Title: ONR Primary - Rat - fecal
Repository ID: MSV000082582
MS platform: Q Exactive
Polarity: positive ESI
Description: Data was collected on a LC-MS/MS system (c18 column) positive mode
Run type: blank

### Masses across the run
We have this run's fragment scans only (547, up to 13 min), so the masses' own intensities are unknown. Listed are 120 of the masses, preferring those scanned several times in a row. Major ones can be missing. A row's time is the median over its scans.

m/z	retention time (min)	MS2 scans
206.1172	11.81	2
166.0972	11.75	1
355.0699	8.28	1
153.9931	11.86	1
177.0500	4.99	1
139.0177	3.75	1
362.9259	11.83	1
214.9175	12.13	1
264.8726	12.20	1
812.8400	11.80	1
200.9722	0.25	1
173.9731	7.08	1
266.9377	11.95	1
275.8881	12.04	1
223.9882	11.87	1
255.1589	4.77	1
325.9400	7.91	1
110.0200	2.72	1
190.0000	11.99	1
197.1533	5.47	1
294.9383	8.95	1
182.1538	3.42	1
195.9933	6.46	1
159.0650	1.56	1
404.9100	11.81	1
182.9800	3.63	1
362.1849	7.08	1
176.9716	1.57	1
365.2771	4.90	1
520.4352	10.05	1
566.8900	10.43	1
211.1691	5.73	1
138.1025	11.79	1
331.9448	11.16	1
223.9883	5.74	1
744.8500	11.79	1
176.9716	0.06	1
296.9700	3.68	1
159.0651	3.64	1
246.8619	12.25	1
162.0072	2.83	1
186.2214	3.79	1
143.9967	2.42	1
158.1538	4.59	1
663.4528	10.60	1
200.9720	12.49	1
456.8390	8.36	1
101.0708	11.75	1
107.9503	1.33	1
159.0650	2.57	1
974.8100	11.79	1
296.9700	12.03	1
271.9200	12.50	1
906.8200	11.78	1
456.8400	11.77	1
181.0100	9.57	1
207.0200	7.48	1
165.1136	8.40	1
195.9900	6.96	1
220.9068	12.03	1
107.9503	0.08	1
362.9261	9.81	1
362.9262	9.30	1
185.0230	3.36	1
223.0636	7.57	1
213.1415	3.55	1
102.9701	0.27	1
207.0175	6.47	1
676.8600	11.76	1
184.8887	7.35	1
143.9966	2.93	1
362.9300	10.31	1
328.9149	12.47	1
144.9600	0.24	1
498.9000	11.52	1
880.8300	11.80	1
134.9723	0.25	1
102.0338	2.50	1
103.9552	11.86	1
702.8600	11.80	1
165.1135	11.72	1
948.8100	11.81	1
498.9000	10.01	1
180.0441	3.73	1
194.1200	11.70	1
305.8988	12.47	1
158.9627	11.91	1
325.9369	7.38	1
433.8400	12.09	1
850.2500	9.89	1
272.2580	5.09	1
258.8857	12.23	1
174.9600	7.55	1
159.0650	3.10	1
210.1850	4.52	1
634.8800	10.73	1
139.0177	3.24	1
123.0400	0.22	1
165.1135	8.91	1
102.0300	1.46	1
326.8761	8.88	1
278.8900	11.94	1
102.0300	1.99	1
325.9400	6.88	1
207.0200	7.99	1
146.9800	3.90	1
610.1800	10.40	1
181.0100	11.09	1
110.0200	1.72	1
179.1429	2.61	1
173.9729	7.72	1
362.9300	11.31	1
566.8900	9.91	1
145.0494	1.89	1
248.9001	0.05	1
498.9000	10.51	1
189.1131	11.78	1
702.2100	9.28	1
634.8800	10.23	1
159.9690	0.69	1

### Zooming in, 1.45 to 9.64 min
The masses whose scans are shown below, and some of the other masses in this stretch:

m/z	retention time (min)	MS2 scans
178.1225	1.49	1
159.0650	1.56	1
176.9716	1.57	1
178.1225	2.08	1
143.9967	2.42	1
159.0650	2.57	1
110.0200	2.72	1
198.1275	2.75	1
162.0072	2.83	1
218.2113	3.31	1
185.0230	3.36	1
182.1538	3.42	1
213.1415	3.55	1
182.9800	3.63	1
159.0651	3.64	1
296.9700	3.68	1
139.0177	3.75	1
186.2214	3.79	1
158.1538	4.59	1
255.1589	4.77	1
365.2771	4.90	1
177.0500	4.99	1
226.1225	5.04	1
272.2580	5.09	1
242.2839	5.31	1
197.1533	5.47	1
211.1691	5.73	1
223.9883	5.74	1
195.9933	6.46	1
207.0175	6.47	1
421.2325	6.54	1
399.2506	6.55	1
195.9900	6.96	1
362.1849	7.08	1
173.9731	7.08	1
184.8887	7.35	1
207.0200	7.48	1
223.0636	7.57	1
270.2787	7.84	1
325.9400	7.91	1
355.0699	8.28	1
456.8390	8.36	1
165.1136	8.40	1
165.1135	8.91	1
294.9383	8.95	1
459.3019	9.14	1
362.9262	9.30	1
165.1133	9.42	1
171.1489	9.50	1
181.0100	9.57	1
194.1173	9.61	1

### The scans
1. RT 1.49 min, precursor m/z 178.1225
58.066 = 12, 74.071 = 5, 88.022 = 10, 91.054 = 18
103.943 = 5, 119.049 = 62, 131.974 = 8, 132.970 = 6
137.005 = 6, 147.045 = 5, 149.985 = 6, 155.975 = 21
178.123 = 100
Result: The ion is C11H16NO+.
Assigned peaks: 58.066 C3H8N+; 91.054 C7H7+ loss of C4H9NO; 119.049 C8H7O+ loss of C3H9N; 178.123 precursor
Ranked candidates for C11H16NO [M]+: trimethyl(phenacyl)azanium, C[N+](C)(C)CC(=O)c1ccccc1, p=23%; (3-formylphenyl)methyl-trimethylazanium, C[N+](C)(C)Cc1cccc(C=O)c1, p=18%; (2-formylphenyl)methyl-trimethylazanium, C[N+](C)(C)Cc1ccccc1C=O, p=17%; (4-formylphenyl)methyl-trimethylazanium, C[N+](C)(C)Cc1ccc(C=O)cc1, p=4%; not listed, p=38%

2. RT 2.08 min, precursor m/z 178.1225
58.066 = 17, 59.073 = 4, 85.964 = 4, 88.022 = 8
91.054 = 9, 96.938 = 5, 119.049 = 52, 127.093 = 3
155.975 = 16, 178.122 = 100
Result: The ion is C11H16NO+.
Assigned peaks: 58.066 C3H8N+; 91.054 C7H7+ loss of C4H9NO; 119.049 C8H7O+ loss of C3H9N; 178.122 precursor
Ranked candidates for C11H16NO [M]+: (3-formylphenyl)methyl-trimethylazanium, C[N+](C)(C)Cc1cccc(C=O)c1, p=29%; (2-formylphenyl)methyl-trimethylazanium, C[N+](C)(C)Cc1ccccc1C=O, p=27%; trimethyl(phenacyl)azanium, C[N+](C)(C)CC(=O)c1ccccc1, p=16%; (4-formylphenyl)methyl-trimethylazanium, C[N+](C)(C)Cc1ccc(C=O)cc1, p=4%; not listed, p=24%

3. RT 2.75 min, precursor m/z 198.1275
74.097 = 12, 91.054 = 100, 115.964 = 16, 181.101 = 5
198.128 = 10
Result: The ion is C14H16N+.
Assigned peaks: 91.054 C7H7+; 181.101 C14H13+ loss of NH3; 198.128 precursor

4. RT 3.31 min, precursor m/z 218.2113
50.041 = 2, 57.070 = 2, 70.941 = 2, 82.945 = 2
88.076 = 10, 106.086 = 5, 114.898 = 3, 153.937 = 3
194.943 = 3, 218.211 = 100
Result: The ion is C12H28NO2+.
Assigned peaks: 57.070 C4H9+; 88.076 C4H10NO+; 106.086 C4H12NO2+; 218.211 precursor

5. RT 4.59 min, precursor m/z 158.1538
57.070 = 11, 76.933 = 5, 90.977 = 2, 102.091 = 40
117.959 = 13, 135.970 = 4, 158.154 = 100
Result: Ion C9H20NO+, likely [M+H]+ of C9H19NO; structure open.
Assigned peaks: 57.070 C4H9+; 102.091 C5H12NO+ loss of C4H8; 158.154 precursor

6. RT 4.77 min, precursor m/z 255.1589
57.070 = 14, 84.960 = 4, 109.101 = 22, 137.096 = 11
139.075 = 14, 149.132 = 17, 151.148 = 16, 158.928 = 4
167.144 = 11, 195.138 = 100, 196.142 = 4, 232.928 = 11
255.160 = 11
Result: Ion C14H23O4+, likely [M+H]+ of C14H22O4; structure open.
Assigned peaks: 57.070 C4H9+; 109.101 C8H13+; 137.096 C9H13O+; 139.075 C8H11O2+; 149.132 C11H17+; 151.148 C11H19+; 167.144 C11H19O+ loss of C3H4O3; 195.138 C12H19O2+ loss of C2H4O2; 255.160 precursor

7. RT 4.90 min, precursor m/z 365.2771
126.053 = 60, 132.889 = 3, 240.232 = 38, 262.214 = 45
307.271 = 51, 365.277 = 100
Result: Lauramidopropyl betaine, CCCCCCCCCCCC(=O)NCCC[N+](C)(C)CC(=O)[O-] or a close isomer (C19H38N2O3, [M+Na]+). Class: Carboxylic acids and derivatives.
Assigned peaks: 126.053 C4H9NNaO2+; 240.232 C15H30NO+; 262.214 C15H29NNaO+; 307.271 C17H36N2NaO+ loss of C2H2O2; 365.277 precursor

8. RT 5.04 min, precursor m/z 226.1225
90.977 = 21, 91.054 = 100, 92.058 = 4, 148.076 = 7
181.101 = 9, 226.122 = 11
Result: The ion is C15H16NO+.
Assigned peaks: 91.054 C7H7+; 148.076 C9H10NO+ loss of C6H6; 181.101 C14H13+ loss of CH3NO; 226.122 precursor

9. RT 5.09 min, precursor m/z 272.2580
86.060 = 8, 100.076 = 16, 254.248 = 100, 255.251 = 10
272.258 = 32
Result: Ion C16H34NO2+, likely [M+H]+ of C16H33NO2; structure open.
Assigned peaks: 86.060 C4H8NO+; 100.076 C5H10NO+; 254.248 C16H32NO+ loss of H2O; 272.258 precursor
Ranked candidates for C16H33NO2 [M+H]+: CCCCCCCCCCCCN1CCOC(O)C1 (in silico), p=11%; not listed, p=89%

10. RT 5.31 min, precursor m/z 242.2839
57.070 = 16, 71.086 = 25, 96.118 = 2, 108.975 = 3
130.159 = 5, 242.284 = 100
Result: The ion is C16H36N+. Class: Organonitrogen compounds.
Assigned peaks: 57.070 C4H9+; 71.086 C5H11+; 130.159 C8H20N+; 242.284 precursor

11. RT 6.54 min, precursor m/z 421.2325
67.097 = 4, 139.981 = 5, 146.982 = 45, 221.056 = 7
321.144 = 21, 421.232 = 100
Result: [M+Na]+ of C18H39O7P; best candidate, uncertain: Tri(butoxyethyl)phosphate, CCCCOCCOP(=O)(OCCOCCCC)OCCOCCCC.
Assigned peaks: 146.982 C2H5NaO4P+; 221.056 C6H15NaO5P+; 321.144 C12H27NaO6P+; 421.232 precursor
Ranked candidates for C18H39O7P [M+Na]+: Tri(butoxyethyl)phosphate, CCCCOCCOP(=O)(OCCOCCCC)OCCOCCCC, p=76%; not listed, p=24%

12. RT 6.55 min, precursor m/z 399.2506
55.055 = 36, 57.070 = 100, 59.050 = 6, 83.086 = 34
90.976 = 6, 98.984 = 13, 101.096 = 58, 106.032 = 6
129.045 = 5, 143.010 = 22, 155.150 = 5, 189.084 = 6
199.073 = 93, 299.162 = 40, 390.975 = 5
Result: Elutes with scan 11, and the two masses fit one molecule, C18H39O7P, as [M+Na]+ there and [M+H]+ here. That would make the ion C18H40O7P+.
Assigned peaks: 55.055 C4H7+; 57.070 C4H9+; 59.050 C3H7O+; 83.086 C6H11+; 98.984 H4O4P+; 101.096 C6H13O+; 143.010 C2H8O5P+; 199.073 C6H16O5P+; 299.162 C12H28O6P+

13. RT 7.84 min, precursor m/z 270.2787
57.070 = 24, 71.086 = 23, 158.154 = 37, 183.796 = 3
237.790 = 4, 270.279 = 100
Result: Ion C17H36NO+, likely [M+H]+ of C17H35NO; structure open.
Assigned peaks: 57.070 C4H9+; 71.086 C5H11+; 158.154 C9H20NO+; 270.279 precursor
Ranked candidates for C17H35NO [M+H]+: N,N-bis(2-ethylhexyl)formamide, CCCCC(CC)CN(C=O)CC(CC)CCCC, p=28%; N,N-dioctylformamide, CCCCCCCCN(C=O)CCCCCCCC, p=6%; N-octylnonanamide, CCCCCCCCNC(=O)CCCCCCCC, p=4%; not listed, p=62%

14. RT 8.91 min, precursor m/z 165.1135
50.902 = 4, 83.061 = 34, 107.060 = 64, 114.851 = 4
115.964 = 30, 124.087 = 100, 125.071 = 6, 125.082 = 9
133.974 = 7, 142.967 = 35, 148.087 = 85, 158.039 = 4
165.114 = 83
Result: Best ion formula, uncertain: C8H13N4+.
Assigned peaks: 83.061 C4H7N2+ loss of C4H6N2; 107.060 C6H7N2+ loss of C2H6N2; 124.087 C6H10N3+ loss of C2H3N; 125.082 C5H9N4+ loss of C3H4; 148.087 C8H10N3+ loss of NH3; 165.114 precursor

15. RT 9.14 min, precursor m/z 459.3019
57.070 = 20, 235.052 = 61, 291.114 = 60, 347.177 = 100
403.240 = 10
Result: Ion C28H44O3P+, likely [M+H]+ of C28H43O3P; structure open.
Assigned peaks: 57.070 C4H9+; 235.052 C12H12O3P+; 291.114 C16H20O3P+; 347.177 C20H28O3P+; 403.240 C24H36O3P+ loss of C4H8
Ranked candidates for C28H43O3P [M+H]+: bis(2,4-ditert-butylphenyl) hydrogen phosphite, CC(C)(C)c1ccc(OP(O)Oc2ccc(C(C)(C)C)cc2C(C)(C)C)c(C(C)(C)C)c1, p=49%; bis(3,5-ditert-butylphenyl) hydrogen phosphite, CC(C)(C)c1cc(OP(O)Oc2cc(C(C)(C)C)cc(C(C)(C)C)c2)cc(C(C)(C)C)c1, p=3%; bis(3,4-ditert-butylphenyl) hydrogen phosphite, CC(C)(C)c1ccc(OP(O)Oc2ccc(C(C)(C)C)c(C(C)(C)C)c2)cc1C(C)(C)C, p=3%; not listed, p=45%

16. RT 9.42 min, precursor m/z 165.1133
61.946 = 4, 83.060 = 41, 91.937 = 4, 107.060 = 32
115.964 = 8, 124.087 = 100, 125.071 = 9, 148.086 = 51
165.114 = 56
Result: The ion is C8H13N4+.
Assigned peaks: 83.060 C4H7N2+ loss of C4H6N2; 107.060 C6H7N2+ loss of C2H6N2; 124.087 C6H10N3+ loss of C2H3N; 148.086 C8H10N3+ loss of NH3; 165.114 precursor

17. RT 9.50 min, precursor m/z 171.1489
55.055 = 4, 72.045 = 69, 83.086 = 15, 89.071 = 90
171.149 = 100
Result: Ion C9H19N2O+, likely [M+H]+ of C9H18N2O; structure open.
Assigned peaks: 55.055 C4H7+; 72.045 C3H6NO+ loss of C6H13N; 83.086 C6H11+ loss of C3H8N2O; 89.071 C3H9N2O+ loss of C6H10; 171.149 precursor
Ranked candidates for C9H18N2O [M+H]+: 3-Cyclohexyl-1,1-dimethylurea, CN(C)C(=O)NC1CCCCC1, p=28%; not listed, p=72%

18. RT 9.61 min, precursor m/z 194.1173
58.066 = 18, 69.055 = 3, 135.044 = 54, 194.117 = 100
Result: Ion C11H16NO2+, likely [M+H]+ of C11H15NO2; structure open.
Assigned peaks: 58.066 C3H8N+; 135.044 C8H7O2+ loss of C3H9N; 194.117 precursor
Ranked candidates for C11H15NO2 [M+H]+: 1,3-Benzodioxolylbutanamine, CCC(N)Cc1ccc2c(c1)OCO2, p=12%; CNC(C)Cc1cccc(C(=O)O)c1 (in silico), p=7%; 3-[[ethyl(methyl)amino]methyl]benzoic acid, CCN(C)Cc1cccc(C(=O)O)c1, p=6%; not listed, p=75%

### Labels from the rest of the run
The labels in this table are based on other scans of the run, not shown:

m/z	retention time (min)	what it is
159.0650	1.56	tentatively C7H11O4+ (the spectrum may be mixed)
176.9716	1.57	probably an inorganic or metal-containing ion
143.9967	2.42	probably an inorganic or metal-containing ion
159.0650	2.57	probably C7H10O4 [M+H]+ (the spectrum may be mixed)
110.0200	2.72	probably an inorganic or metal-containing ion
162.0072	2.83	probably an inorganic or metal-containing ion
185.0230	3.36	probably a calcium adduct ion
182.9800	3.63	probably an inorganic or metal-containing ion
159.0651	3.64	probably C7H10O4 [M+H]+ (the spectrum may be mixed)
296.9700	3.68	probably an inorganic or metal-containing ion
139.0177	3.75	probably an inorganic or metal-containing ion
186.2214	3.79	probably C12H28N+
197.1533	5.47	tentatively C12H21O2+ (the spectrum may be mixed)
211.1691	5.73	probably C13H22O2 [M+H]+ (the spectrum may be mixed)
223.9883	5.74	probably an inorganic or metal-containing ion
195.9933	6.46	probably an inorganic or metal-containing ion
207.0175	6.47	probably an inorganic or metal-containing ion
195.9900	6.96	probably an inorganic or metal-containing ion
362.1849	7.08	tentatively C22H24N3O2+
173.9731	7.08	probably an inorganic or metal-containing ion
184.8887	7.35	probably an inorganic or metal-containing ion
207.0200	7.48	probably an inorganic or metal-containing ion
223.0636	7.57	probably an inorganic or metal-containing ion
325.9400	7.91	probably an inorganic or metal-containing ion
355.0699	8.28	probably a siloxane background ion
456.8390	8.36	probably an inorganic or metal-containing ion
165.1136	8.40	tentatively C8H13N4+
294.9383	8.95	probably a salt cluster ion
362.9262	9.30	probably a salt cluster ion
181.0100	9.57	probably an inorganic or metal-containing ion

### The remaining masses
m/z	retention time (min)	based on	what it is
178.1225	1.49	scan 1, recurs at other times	C11H16NO+ (perhaps background, or a peak's tail)
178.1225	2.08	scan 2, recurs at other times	C11H16NO+ (perhaps background, or a peak's tail)
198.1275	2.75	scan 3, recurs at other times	C14H16N+ (perhaps background, or a peak's tail)
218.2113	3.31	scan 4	C12H28NO2+
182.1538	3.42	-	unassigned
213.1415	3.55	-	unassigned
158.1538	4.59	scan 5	probably C9H19NO [M+H]+
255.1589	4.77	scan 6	probably C14H22O4 [M+H]+
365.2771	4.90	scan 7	Lauramidopropyl betaine or an isomer, C19H38N2O3 [M+Na]+, usually a lab contaminant
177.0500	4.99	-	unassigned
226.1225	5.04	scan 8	C15H16NO+
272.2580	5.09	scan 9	probably C16H33NO2 [M+H]+
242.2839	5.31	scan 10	C16H36N+
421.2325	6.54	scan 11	tentatively Tri(butoxyethyl)phosphate, C18H39O7P [M+Na]+, usually a lab contaminant
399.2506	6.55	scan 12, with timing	probably [M+H]+ of the molecule that gives 421.2325 (tentatively Tri(butoxyethyl)phosphate), usually a lab contaminant
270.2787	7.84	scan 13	probably C17H35NO [M+H]+
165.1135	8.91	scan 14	tentatively C8H13N4+
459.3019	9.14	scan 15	probably C28H43O3P [M+H]+
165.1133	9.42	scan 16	C8H13N4+
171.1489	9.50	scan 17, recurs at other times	probably C9H18N2O [M+H]+ (perhaps background, or a peak's tail)
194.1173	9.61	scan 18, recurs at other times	probably C11H15NO2 [M+H]+ (perhaps background, or a peak's tail)

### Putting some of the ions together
- At 6.54 min, 2 masses probably come from one molecule, tentatively Tri(butoxyethyl)phosphate (C18H39O7P), usually a lab contaminant: 421.2325 [M+Na]+ and 399.2506 [M+H]+.